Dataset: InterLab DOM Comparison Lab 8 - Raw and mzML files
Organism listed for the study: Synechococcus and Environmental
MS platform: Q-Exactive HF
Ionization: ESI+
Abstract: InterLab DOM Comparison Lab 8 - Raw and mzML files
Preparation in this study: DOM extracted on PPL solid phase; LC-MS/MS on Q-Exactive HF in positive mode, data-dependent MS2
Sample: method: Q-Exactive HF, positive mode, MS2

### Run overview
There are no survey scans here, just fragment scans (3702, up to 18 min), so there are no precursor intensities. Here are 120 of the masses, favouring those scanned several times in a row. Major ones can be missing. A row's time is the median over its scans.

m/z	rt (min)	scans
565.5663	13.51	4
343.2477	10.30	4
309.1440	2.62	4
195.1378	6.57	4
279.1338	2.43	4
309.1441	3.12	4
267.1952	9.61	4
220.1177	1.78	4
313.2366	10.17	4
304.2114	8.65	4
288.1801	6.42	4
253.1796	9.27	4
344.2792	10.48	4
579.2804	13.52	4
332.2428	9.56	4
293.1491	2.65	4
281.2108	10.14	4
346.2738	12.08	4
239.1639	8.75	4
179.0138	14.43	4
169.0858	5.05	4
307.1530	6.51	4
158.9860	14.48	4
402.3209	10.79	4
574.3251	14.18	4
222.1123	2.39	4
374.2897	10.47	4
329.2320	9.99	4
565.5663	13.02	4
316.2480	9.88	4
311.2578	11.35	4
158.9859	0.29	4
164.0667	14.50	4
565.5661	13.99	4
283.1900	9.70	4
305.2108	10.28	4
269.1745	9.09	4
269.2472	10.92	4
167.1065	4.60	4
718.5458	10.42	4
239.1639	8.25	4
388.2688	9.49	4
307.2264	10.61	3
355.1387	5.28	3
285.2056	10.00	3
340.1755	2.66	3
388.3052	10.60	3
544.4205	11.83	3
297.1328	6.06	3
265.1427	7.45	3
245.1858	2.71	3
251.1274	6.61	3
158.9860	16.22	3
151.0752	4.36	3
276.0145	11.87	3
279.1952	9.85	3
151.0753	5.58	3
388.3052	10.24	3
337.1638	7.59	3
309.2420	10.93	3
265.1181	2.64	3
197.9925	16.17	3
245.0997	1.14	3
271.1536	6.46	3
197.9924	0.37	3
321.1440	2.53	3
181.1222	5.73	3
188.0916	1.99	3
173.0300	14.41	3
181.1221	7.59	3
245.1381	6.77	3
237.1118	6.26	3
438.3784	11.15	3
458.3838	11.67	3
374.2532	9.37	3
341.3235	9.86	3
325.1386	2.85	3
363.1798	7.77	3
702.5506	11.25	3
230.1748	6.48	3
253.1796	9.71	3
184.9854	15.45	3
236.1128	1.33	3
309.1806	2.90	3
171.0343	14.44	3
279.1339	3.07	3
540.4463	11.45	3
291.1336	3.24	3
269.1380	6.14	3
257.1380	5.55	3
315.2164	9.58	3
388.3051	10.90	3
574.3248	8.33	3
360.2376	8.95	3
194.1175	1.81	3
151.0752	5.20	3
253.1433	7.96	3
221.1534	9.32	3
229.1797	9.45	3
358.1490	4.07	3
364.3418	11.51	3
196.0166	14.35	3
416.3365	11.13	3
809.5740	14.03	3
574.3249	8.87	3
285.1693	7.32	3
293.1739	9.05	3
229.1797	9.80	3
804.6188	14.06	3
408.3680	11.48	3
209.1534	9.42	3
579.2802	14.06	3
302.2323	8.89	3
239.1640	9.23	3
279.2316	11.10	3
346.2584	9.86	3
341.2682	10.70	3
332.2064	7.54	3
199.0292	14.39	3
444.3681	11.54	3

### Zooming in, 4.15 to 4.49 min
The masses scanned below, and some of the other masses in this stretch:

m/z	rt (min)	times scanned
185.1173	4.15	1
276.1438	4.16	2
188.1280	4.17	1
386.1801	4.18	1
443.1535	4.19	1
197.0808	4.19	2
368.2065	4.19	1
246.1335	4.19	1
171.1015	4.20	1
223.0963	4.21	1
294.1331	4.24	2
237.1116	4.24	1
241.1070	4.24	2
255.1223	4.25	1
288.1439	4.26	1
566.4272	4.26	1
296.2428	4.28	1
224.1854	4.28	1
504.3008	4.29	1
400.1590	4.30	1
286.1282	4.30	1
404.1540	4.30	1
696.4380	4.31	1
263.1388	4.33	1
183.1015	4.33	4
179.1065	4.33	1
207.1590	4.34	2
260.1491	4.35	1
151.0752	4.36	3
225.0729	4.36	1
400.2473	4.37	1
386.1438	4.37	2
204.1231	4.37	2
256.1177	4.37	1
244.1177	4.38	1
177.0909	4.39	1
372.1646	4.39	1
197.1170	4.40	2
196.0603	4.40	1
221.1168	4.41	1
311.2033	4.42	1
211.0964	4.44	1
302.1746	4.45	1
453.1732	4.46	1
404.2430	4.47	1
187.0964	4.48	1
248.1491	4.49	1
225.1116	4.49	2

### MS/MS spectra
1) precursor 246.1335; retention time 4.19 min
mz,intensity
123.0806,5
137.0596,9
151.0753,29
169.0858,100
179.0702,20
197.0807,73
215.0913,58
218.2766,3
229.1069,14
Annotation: Ion C11H20NO5+, likely [M+NH4]+ of C11H16O5; structure open. (p = 0.99).
Peaks: 229.1069: C11H17O5+ (NH3 lost); 215.0913: C10H15O5+ (CH5N lost); 197.0807: C10H13O4+; 179.0702: C10H11O3+; 169.0858: C9H13O3+ (C2H7NO2 lost); 151.0753: C9H11O2+; 137.0596: C8H9O2+; 123.0806: C8H11O+ (C3H9NO4 lost)

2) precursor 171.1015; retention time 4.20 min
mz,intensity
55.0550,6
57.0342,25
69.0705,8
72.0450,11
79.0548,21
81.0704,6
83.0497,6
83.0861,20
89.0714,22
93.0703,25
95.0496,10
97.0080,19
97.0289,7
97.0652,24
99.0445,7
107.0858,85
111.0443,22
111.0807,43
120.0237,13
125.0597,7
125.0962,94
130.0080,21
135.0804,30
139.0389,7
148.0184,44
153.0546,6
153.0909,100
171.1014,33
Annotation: The ion is C9H15O3+. (p = 1.00).
Peaks: 171.1014: C9H15O3+ (precursor); 153.0909: C9H13O2+ (H2O lost); 135.0804: C9H11O+ (2 H2O lost); 125.0962: C8H13O+ (CH2O2 lost); 125.0597: C7H9O2+ (C2H6O lost); 111.0807: C7H11O+ (C2H4O2 lost); 111.0443: C6H7O2+ (C3H8O lost); 107.0858: C8H11+ (CH2O2 + H2O lost); 99.0445: C5H7O2+ (C4H8O lost); 97.0652: C6H9O+ (C3H6O2 lost); 97.0289: C5H5O2+ (C4H10O lost); 95.0496: C6H7O+ (C3H8O2 lost); 93.0703: C7H9+ (C2H6O3 lost); 83.0861: C6H11+ (C3H4O3 lost); 83.0497: C5H7O+ (C4H8O2 lost); 81.0704: C6H9+ (C3H6O3 lost); 79.0548: C6H7+ (C3H8O3 lost); 69.0705: C5H9+ (C4H6O3 lost); 57.0342: C3H5O+ (C6H10O2 lost); 55.0550: C4H7+ (C5H8O3 lost)

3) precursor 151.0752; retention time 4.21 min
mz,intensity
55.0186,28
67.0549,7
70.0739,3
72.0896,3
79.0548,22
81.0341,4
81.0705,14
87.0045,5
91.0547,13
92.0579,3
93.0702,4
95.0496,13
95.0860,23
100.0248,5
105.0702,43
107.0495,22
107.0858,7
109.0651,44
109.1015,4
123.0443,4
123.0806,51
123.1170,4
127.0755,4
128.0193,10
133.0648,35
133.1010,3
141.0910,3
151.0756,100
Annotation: The ion is C9H11O2+. (p = 1.00).
Peaks: 151.0756: C9H11O2+ (precursor); 133.0648: C9H9O+ (H2O lost); 123.0806: C8H11O+ (CO lost); 123.0443: C7H7O2+ (C2H4 lost); 109.0651: C7H9O+ (C2H2O lost); 107.0858: C8H11+ (CO2 lost); 107.0495: C7H7O+ (C2H4O lost); 105.0702: C8H9+ (CH2O2 lost); 95.0860: C7H11+ (C2O2 lost); 95.0496: C6H7O+ (C3H4O lost); 93.0702: C7H9+ (C2H2O2 lost); 91.0547: C7H7+ (C2H4O2 lost); 81.0705: C6H9+ (C3H2O2 lost); 81.0341: C5H5O+ (C4H6O lost); 79.0548: C6H7+ (C3H4O2 lost); 67.0549: C5H7+ (C4H4O2 lost); 55.0186: C3H3O+ (C6H8O lost)

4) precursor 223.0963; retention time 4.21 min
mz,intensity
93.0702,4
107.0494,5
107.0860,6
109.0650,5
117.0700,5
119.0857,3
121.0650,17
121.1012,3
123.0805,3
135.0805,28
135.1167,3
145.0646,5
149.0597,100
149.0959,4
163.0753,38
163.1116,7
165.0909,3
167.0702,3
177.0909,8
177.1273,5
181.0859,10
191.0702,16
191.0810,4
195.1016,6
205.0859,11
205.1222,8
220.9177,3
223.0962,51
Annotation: The ion is C12H15O4+. (p = 1.00).
Peaks: 223.0962: C12H15O4+ (precursor); 205.0859: C12H13O3+ (H2O lost); 195.1016: C11H15O3+ (CO lost); 191.0702: C11H11O3+ (CH4O lost); 181.0859: C10H13O3+ (C2H2O lost); 177.0909: C11H13O2+ (CH2O2 lost); 163.0753: C10H11O2+ (C2H4O2 lost); 149.0959: C10H13O+ (C2H2O3 lost); 149.0597: C9H9O2+ (C3H6O2 lost); 145.0646: C10H9O+ (C2H6O3 lost); 135.0805: C9H11O+ (C3H4O3 lost); 121.0650: C8H9O+ (C4H6O3 lost); 117.0700: C9H9+ (C3H6O4 lost); 109.0650: C7H9O+ (C5H6O3 lost); 107.0860: C8H11+ (C4H4O4 lost); 107.0494: C7H7O+ (C5H8O3 lost)

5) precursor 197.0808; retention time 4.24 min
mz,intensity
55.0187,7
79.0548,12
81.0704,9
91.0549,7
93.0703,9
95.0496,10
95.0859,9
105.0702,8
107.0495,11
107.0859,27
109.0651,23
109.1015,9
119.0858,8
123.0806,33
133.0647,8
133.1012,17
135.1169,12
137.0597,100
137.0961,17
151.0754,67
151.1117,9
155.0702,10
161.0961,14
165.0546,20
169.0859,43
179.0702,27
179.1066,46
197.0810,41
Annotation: The ion is C10H13O4+. (p = 1.00).
Peaks: 197.0810: C10H13O4+ (precursor); 179.0702: C10H11O3+ (H2O lost); 169.0859: C9H13O3+ (CO lost); 165.0546: C9H9O3+ (CH4O lost); 155.0702: C8H11O3+ (C2H2O lost); 151.0754: C9H11O2+ (CH2O2 lost); 137.0597: C8H9O2+ (C2H4O2 lost); 133.0647: C9H9O+ (CH2O2 + H2O lost); 123.0806: C8H11O+ (C2H2O3 lost); 119.0858: C9H11+ (CH2O4 lost); 109.1015: C8H13+ (C2O4 lost); 109.0651: C7H9O+ (C3H4O3 lost); 107.0859: C8H11+ (C2H2O4 lost); 107.0495: C7H7O+ (C3H6O3 lost); 105.0702: C8H9+ (C2H4O4 lost); 95.0859: C7H11+ (C3H2O4 lost); 95.0496: C6H7O+ (C4H6O3 lost); 93.0703: C7H9+ (C3H4O4 lost); 91.0549: C7H7+ (C3H6O4 lost); 81.0704: C6H9+ (C4H4O4 lost); 79.0548: C6H7+ (C4H6O4 lost); 55.0187: C3H3O+ (C7H10O3 lost)

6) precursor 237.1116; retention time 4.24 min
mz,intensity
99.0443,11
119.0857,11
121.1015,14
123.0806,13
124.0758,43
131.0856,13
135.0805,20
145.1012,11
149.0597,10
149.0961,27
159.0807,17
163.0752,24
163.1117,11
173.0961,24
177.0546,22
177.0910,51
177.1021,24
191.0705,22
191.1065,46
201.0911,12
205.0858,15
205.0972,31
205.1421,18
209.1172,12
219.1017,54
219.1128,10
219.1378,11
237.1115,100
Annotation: The ion is C13H17O4+. (p = 0.98).
Peaks: 237.1115: C13H17O4+ (precursor); 219.1017: C13H15O3+ (H2O lost); 209.1172: C12H17O3+ (CO lost); 205.0858: C12H13O3+ (CH4O lost); 201.0911: C13H13O2+ (2 H2O lost); 191.1065: C12H15O2+ (CH2O2 lost); 191.0705: C11H11O3+ (C2H6O lost); 177.0910: C11H13O2+ (C2H4O2 lost); 177.0546: C10H9O3+ (C3H8O lost); 173.0961: C12H13O+ (CH2O2 + H2O lost); 163.1117: C11H15O+ (C2H2O3 lost); 163.0752: C10H11O2+ (C3H6O2 lost); 159.0807: C11H11O+ (C2H6O3 lost); 149.0961: C10H13O+ (C3H4O3 lost); 149.0597: C9H9O2+ (C4H8O2 lost); 145.1012: C11H13+ (C2H4O4 lost); 135.0805: C9H11O+ (C4H6O3 lost); 131.0856: C10H11+ (C3H6O4 lost); 123.0806: C8H11O+ (C5H6O3 lost); 121.1015: C9H13+ (C4H4O4 lost); 119.0857: C9H11+ (C4H6O4 lost); 99.0443: C5H7O2+ (C8H10O2 lost)

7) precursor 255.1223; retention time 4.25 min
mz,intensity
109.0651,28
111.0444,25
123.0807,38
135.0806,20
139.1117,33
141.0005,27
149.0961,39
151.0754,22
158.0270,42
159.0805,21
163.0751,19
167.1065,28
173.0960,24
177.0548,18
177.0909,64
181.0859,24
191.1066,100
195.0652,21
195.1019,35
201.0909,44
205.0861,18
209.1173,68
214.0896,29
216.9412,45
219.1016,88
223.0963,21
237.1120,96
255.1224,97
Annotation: Ion C13H19O5+, likely [M+H]+ of C13H18O5; structure open. (p = 0.88).
Peaks: 255.1224: C13H19O5+ (precursor); 237.1120: C13H17O4+ (H2O lost); 223.0963: C12H15O4+ (CH4O lost); 219.1016: C13H15O3+ (2 H2O lost); 209.1173: C12H17O3+ (CH2O2 lost); 205.0861: C12H13O3+; 201.0909: C13H13O2+ (3 H2O lost); 195.1019: C11H15O3+ (C2H4O2 lost); 195.0652: C10H11O4+ (C3H8O lost); 191.1066: C12H15O2+ (CH2O2 + H2O lost); 181.0859: C10H13O3+ (C3H6O2 lost); 177.0909: C11H13O2+ (C2H6O3 lost); 177.0548: C10H9O3+; 173.0960: C12H13O+; 167.1065: C10H15O2+ (C3H4O3 lost); 163.0751: C10H11O2+ (C3H8O3 lost); 159.0805: C11H11O+; 151.0754: C9H11O2+ (C4H8O3 lost); 149.0961: C10H13O+ (C3H6O4 lost); 139.1117: C9H15O+ (C4H4O4 lost); 135.0806: C9H11O+ (C4H8O4 lost); 123.0807: C8H11O+ (C5H8O4 lost); 111.0444: C6H7O2+ (C7H12O3 lost); 109.0651: C7H9O+ (C6H10O4 lost)

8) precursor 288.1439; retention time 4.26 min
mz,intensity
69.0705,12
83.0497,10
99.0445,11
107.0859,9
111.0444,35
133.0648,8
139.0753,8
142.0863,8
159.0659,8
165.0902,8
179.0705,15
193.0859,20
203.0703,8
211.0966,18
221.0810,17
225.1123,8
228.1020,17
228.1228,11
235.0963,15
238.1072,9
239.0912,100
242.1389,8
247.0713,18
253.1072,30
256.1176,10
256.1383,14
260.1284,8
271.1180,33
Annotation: The ion is C13H22NO6+. (p = 1.00).
Peaks: 271.1180: C13H19O6+ (NH3 lost); 256.1176: C12H18NO5+ (CH4O lost); 253.1072: C13H17O5+ (H2O + NH3 lost); 242.1389: C12H20NO4+ (CH2O2 lost); 239.0912: C12H15O5+; 238.1072: C12H16NO4+; 235.0963: C13H15O4+ (2 H2O + NH3 lost); 228.1228: C11H18NO4+ (C2H4O2 lost); 225.1123: C12H17O4+ (CH5NO2 lost); 221.0810: C12H13O4+; 211.0966: C11H15O4+ (C2H7NO2 lost); 203.0703: C12H11O3+; 193.0859: C11H13O3+; 179.0705: C10H11O3+; 159.0659: C7H11O4+ (C6H11NO2 lost); 139.0753: C8H11O2+ (C5H11NO4 lost); 133.0648: C9H9O+; 111.0444: C6H7O2+ (C7H15NO4 lost); 107.0859: C8H11+ (C5H11NO6 lost); 99.0445: C5H7O2+ (C8H15NO4 lost); 83.0497: C5H7O+; 69.0705: C5H9+

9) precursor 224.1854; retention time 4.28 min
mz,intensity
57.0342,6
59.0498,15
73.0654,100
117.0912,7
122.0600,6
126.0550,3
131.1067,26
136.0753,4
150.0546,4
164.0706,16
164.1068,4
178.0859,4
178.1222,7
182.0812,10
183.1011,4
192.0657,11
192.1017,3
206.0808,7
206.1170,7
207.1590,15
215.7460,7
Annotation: Ion C10H26NO4+, likely [M+NH4]+ of C10H22O4; structure open. (p = 0.97). Likely class: Organooxygen compounds.
Peaks: 207.1590: C10H23O4+ (NH3 lost); 131.1067: C7H15O2+; 117.0912: C6H13O2+; 73.0654: C4H9O+; 59.0498: C3H7O+; 57.0342: C3H5O+

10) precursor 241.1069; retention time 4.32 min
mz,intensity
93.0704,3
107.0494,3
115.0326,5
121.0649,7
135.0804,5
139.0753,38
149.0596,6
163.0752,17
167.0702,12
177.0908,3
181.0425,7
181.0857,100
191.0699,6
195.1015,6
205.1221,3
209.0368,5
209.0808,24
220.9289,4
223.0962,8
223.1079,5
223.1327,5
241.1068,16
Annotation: The ion is C12H17O5+. (p = 1.00).
Peaks: 241.1068: C12H17O5+ (precursor); 223.0962: C12H15O4+ (H2O lost); 209.0808: C11H13O4+ (CH4O lost); 195.1015: C11H15O3+ (CH2O2 lost); 191.0699: C11H11O3+; 181.0857: C10H13O3+ (C2H4O2 lost); 167.0702: C9H11O3+ (C3H6O2 lost); 163.0752: C10H11O2+ (C2H6O3 lost); 149.0596: C9H9O2+ (C3H8O3 lost); 139.0753: C8H11O2+ (C4H6O3 lost); 135.0804: C9H11O+ (C3H6O4 lost); 121.0649: C8H9O+ (C4H8O4 lost)

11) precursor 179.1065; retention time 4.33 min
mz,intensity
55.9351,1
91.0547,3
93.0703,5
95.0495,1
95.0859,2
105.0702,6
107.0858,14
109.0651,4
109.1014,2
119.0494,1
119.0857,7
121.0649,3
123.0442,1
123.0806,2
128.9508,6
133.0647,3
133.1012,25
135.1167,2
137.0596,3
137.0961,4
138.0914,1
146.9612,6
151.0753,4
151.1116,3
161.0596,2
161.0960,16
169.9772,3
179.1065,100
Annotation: The ion is C11H15O2+. (p = 1.00).
Peaks: 179.1065: C11H15O2+ (precursor); 161.0960: C11H13O+ (H2O lost); 151.1116: C10H15O+ (CO lost); 151.0753: C9H11O2+ (C2H4 lost); 137.0961: C9H13O+ (C2H2O lost); 137.0596: C8H9O2+ (C3H6 lost); 135.1167: C10H15+ (CO2 lost); 133.1012: C10H13+ (CH2O2 lost); 133.0647: C9H9O+ (C2H6O lost); 123.0806: C8H11O+ (C3H4O lost); 123.0442: C7H7O2+ (C4H8 lost); 121.0649: C8H9O+ (C3H6O lost); 119.0857: C9H11+ (C2H4O2 lost); 119.0494: C8H7O+ (C3H8O lost); 109.1014: C8H13+ (C3H2O2 lost); 109.0651: C7H9O+ (C4H6O lost); 107.0858: C8H11+ (C3H4O2 lost); 105.0702: C8H9+ (C3H6O2 lost); 95.0859: C7H11+ (C4H4O2 lost); 95.0495: C6H7O+ (C5H8O lost); 93.0703: C7H9+ (C4H6O2 lost); 91.0547: C7H7+ (C4H8O2 lost)

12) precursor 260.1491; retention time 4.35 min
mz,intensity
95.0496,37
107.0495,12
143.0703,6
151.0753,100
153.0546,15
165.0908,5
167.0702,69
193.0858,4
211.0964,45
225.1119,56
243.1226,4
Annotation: The ion is C12H22NO5+. (p = 1.00).
Peaks: 225.1119: C12H17O4+ (H2O + NH3 lost); 211.0964: C11H15O4+; 193.0858: C11H13O3+; 167.0702: C9H11O3+; 165.0908: C10H13O2+; 151.0753: C9H11O2+; 143.0703: C7H11O3+ (C5H11NO2 lost); 107.0495: C7H7O+; 95.0496: C6H7O+ (C6H15NO4 lost)

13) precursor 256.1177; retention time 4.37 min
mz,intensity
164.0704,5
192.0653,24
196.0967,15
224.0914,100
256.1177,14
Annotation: Ion C12H18NO5+, likely [M+H]+ of C12H17NO5; structure open. (p = 0.94).
Ranked candidates for C12H17NO5 [M+H]+: 0.08 COC(=O)CCC1(C)C=C(CC(=O)OC)NC1=O; 0.06 COC(=O)C=C1CNC(=O)C1(C)CCC(=O)OC; 0.04 COC(=O)CCC1C(=O)NC2(C)OC(=O)CC12C; 0.82 none of these
Peaks: 256.1177: C12H18NO5+ (precursor); 224.0914: C11H14NO4+ (CH4O lost); 196.0967: C10H14NO3+ (C2H4O2 lost); 192.0653: C10H10NO3+; 164.0704: C9H10NO2+ (C3H8O3 lost)

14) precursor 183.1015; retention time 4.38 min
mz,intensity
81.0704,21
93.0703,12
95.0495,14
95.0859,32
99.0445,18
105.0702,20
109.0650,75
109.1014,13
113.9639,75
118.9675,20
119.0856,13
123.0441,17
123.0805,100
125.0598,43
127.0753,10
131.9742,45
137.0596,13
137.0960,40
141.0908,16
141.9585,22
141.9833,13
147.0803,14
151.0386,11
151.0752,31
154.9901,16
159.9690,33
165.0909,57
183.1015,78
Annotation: The ion is C10H15O3+. (p = 0.98).
Peaks: 183.1015: C10H15O3+ (precursor); 165.0909: C10H13O2+ (H2O lost); 151.0752: C9H11O2+ (CH4O lost); 147.0803: C10H11O+ (2 H2O lost); 141.0908: C8H13O2+ (C2H2O lost); 137.0960: C9H13O+ (CH2O2 lost); 137.0596: C8H9O2+ (C2H6O lost); 127.0753: C7H11O2+ (C3H4O lost); 125.0598: C7H9O2+ (C3H6O lost); 123.0805: C8H11O+ (C2H4O2 lost); 123.0441: C7H7O2+ (C3H8O lost); 119.0856: C9H11+ (CH2O2 + H2O lost); 109.1014: C8H13+ (C2H2O3 lost); 109.0650: C7H9O+ (C3H6O2 lost); 105.0702: C8H9+ (C2H6O3 lost); 99.0445: C5H7O2+ (C5H8O lost); 95.0859: C7H11+ (C3H4O3 lost); 95.0495: C6H7O+ (C4H8O2 lost); 93.0703: C7H9+ (C3H6O3 lost); 81.0704: C6H9+ (C4H6O3 lost)

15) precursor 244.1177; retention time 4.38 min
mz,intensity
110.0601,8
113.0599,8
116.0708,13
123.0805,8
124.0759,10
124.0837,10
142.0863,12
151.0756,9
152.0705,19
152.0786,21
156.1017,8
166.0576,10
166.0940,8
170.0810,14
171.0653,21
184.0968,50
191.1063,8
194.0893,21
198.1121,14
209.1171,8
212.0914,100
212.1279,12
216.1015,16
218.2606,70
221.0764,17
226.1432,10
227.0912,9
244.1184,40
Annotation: The ion is C11H18NO5+. (p = 0.98). Likely class: Carboxylic acids and derivatives.
Peaks: 244.1184: C11H18NO5+ (precursor); 227.0912: C11H15O5+ (NH3 lost); 212.0914: C10H14NO4+ (CH4O lost); 198.1121: C10H16NO3+ (CH2O2 lost); 184.0968: C9H14NO3+ (C2H4O2 lost); 171.0653: C8H11O4+ (C3H7NO lost); 170.0810: C8H12NO3+ (C3H6O2 lost); 156.1017: C8H14NO2+ (C3H4O3 lost); 152.0705: C8H10NO2+ (C3H8O3 lost); 151.0756: C9H11O2+ (C2H7NO3 lost); 142.0863: C7H12NO2+ (C4H6O3 lost); 124.0759: C7H10NO+ (C4H8O4 lost); 123.0805: C8H11O+ (C3H7NO4 lost); 116.0708: C5H10NO2+ (C6H8O3 lost); 113.0599: C6H9O2+ (C5H9NO3 lost); 110.0601: C6H8NO+ (C5H10O4 lost)

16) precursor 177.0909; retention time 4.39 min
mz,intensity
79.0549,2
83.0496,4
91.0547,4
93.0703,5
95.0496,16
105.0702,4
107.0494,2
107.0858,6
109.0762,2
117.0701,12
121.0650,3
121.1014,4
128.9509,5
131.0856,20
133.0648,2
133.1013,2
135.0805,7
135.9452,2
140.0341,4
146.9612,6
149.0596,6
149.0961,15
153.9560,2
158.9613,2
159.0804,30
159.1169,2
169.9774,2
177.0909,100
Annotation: The ion is C11H13O2+. (p = 0.99).
Peaks: 177.0909: C11H13O2+ (precursor); 159.0804: C11H11O+ (H2O lost); 149.0961: C10H13O+ (CO lost); 149.0596: C9H9O2+ (C2H4 lost); 135.0805: C9H11O+ (C2H2O lost); 133.1013: C10H13+ (CO2 lost); 133.0648: C9H9O+ (C2H4O lost); 131.0856: C10H11+ (CH2O2 lost); 121.1014: C9H13+ (C2O2 lost); 121.0650: C8H9O+ (C3H4O lost); 117.0701: C9H9+ (C2H4O2 lost); 107.0858: C8H11+ (C3H2O2 lost); 107.0494: C7H7O+ (C4H6O lost); 105.0702: C8H9+ (C3H4O2 lost); 95.0496: C6H7O+ (C5H6O lost); 93.0703: C7H9+ (C4H4O2 lost); 91.0547: C7H7+ (C4H6O2 lost); 83.0496: C5H7O+ (C6H6O lost); 79.0549: C6H7+ (C5H6O2 lost)

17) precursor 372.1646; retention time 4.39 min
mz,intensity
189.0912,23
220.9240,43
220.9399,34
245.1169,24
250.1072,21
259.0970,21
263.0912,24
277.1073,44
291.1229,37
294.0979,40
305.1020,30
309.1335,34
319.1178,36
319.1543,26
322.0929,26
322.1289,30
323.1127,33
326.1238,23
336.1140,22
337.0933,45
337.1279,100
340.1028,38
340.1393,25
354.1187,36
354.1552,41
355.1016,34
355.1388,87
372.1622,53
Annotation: The ion is C17H26NO8+. (p = 0.97).
Peaks: 372.1622: C17H26NO8+ (precursor); 355.1388: C17H23O8+ (NH3 lost); 354.1552: C17H24NO7+ (H2O lost); 340.1393: C16H22NO7+ (CH4O lost); 337.1279: C17H21O7+ (H2O + NH3 lost); 326.1238: C15H20NO7+ (C2H6O lost); 323.1127: C16H19O7+; 322.1289: C16H20NO6+; 319.1178: C17H19O6+ (2 H2O + NH3 lost); 309.1335: C16H21O6+ (CH5NO2 lost); 305.1020: C16H17O6+; 294.0979: C14H16NO6+; 291.1229: C16H19O5+; 277.1073: C15H17O5+; 263.0912: C14H15O5+; 259.0970: C15H15O4+; 250.1072: C13H16NO4+ (C4H10O4 lost); 245.1169: C15H17O3+; 189.0912: C12H13O2+ (C5H13NO6 lost)

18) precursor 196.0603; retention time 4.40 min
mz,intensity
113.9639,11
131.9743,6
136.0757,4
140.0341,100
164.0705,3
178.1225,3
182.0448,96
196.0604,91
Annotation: Ion C9H10NO4+, likely [M+H]+ of C9H9NO4; structure open. (p = 0.97). Likely class: Pyridines and derivatives.
Ranked candidates for C9H9NO4 [M+H]+: 0.37 COC(=O)c1cccc(C(=O)OC)n1; 0.63 none of these
Peaks: 196.0604: C9H10NO4+ (precursor); 182.0448: C8H8NO4+ (CH2 lost); 140.0341: C6H6NO3+ (C3H4O lost)

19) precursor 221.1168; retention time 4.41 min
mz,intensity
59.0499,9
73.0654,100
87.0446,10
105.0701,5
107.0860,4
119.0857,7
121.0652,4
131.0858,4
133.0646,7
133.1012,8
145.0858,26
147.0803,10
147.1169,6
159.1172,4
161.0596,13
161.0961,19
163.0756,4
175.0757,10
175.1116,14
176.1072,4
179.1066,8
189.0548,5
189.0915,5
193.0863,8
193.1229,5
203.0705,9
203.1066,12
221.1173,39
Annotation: The ion is C13H17O3+. (p = 1.00).
Peaks: 221.1173: C13H17O3+ (precursor); 203.1066: C13H15O2+ (H2O lost); 193.1229: C12H17O2+ (CO lost); 193.0863: C11H13O3+ (C2H4 lost); 189.0915: C12H13O2+ (CH4O lost); 179.1066: C11H15O2+ (C2H2O lost); 175.1116: C12H15O+ (CH2O2 lost); 175.0757: C11H11O2+ (C2H6O lost); 163.0756: C10H11O2+ (C3H6O lost); 161.0961: C11H13O+ (C2H4O2 lost); 161.0596: C10H9O2+ (C3H8O lost); 159.1172: C12H15+ (CH2O3 lost); 147.1169: C11H15+ (C2H2O3 lost); 147.0803: C10H11O+ (C3H6O2 lost); 145.0858: C7H13O3+ (C6H4 lost); 133.1012: C10H13+ (C3H4O3 lost); 133.0646: C9H9O+ (C4H8O2 lost); 131.0858: C10H11+ (C3H6O3 lost); 119.0857: C9H11+ (C4H6O3 lost); 107.0860: C8H11+ (C5H6O3 lost); 105.0701: C8H9+ (C5H8O3 lost); 87.0446: C4H7O2+ (C9H10O lost); 73.0654: C4H9O+ (C9H8O2 lost); 59.0499: C3H7O+ (C10H10O2 lost)

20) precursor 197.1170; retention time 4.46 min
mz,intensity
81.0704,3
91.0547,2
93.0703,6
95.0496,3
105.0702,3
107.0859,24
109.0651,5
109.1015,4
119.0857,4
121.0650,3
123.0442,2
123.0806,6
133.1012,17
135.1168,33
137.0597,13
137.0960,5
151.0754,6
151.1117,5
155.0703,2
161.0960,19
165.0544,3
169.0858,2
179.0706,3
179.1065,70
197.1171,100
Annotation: Loliolide, C11H16O3, [M+H]+, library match (level 2). SMILES O1C(=O)C=C2C(C)(C)CC(O)CC12C. Compound class: Benzofurans.
Peaks: 197.1171: C11H17O3+ (precursor); 179.1065: C11H15O2+ (H2O lost); 161.0960: C11H13O+ (2 H2O lost); 151.1117: C10H15O+ (CH2O2 lost); 151.0754: C9H11O2+ (C2H6O lost); 137.0960: C9H13O+ (C2H4O2 lost); 137.0597: C8H9O2+ (C3H8O lost); 135.1168: C10H15+ (CH2O3 lost); 133.1012: C10H13+ (CH2O2 + H2O lost); 123.0806: C8H11O+ (C3H6O2 lost); 123.0442: C7H7O2+ (C4H10O lost); 121.0650: C8H9O+ (C3H8O2 lost); 119.0857: C9H11+ (C2H6O3 lost); 109.1015: C8H13+ (C3H4O3 lost); 109.0651: C7H9O+ (C4H8O2 lost); 107.0859: C8H11+ (C3H6O3 lost); 105.0702: C8H9+ (C3H8O3 lost); 95.0496: C6H7O+ (C5H10O2 lost); 93.0703: C7H9+ (C4H8O3 lost); 91.0547: C7H7+ (C4H10O3 lost); 81.0704: C6H9+ (C5H8O3 lost)

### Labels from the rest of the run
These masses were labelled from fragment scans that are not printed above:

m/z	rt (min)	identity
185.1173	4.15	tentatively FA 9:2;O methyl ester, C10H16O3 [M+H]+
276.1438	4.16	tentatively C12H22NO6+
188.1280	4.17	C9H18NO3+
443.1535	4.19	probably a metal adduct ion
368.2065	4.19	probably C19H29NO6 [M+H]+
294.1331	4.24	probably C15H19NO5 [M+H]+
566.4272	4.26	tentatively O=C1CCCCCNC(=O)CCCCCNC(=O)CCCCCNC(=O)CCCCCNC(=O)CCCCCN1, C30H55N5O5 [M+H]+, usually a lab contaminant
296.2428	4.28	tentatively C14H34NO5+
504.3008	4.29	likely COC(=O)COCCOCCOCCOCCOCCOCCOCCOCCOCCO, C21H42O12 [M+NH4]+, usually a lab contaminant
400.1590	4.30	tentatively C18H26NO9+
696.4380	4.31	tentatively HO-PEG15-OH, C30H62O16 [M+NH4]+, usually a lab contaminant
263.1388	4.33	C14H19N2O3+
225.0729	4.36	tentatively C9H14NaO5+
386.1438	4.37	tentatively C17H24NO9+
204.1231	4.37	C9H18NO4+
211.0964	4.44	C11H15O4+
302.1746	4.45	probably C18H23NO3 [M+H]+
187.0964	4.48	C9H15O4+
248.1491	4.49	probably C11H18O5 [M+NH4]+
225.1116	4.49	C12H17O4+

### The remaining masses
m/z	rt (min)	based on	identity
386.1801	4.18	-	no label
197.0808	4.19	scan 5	C10H13O4+
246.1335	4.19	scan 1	probably C11H16O5 [M+NH4]+
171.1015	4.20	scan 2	C9H15O3+
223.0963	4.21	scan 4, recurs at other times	C12H15O4+ (perhaps background, or a peak's tail)
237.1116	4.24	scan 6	C13H17O4+
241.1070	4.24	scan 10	C12H17O5+
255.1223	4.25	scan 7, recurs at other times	probably C13H18O5 [M+H]+ (perhaps background, or a peak's tail)
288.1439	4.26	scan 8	C13H22NO6+
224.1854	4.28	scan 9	probably C10H22O4 [M+NH4]+
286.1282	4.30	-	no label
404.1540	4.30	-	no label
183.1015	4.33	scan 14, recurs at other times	C10H15O3+ (perhaps background, or a peak's tail)
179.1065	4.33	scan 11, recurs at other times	C11H15O2+ (perhaps background, or a peak's tail)
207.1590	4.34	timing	probably [M+H]+ of the molecule that gives 224.1854 (C10H22O4)
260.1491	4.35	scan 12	C12H22NO5+
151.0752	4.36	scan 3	C9H11O2+
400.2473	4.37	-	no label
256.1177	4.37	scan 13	probably C12H17NO5 [M+H]+
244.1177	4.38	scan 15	C11H18NO5+
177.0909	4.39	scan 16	C11H13O2+
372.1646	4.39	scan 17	C17H26NO8+
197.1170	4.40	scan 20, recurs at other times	putatively Loliolide, C11H16O3 [M+H]+ (perhaps background, or a peak's tail)
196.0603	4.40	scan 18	probably C9H9NO4 [M+H]+
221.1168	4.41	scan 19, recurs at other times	C13H17O3+ (perhaps background, or a peak's tail)
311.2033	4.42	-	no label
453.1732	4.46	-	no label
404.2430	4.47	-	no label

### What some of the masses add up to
- At 4.28 min, 2 masses probably come from one molecule, C10H22O4: 224.1854 [M+NH4]+ and 207.1590 [M+H]+.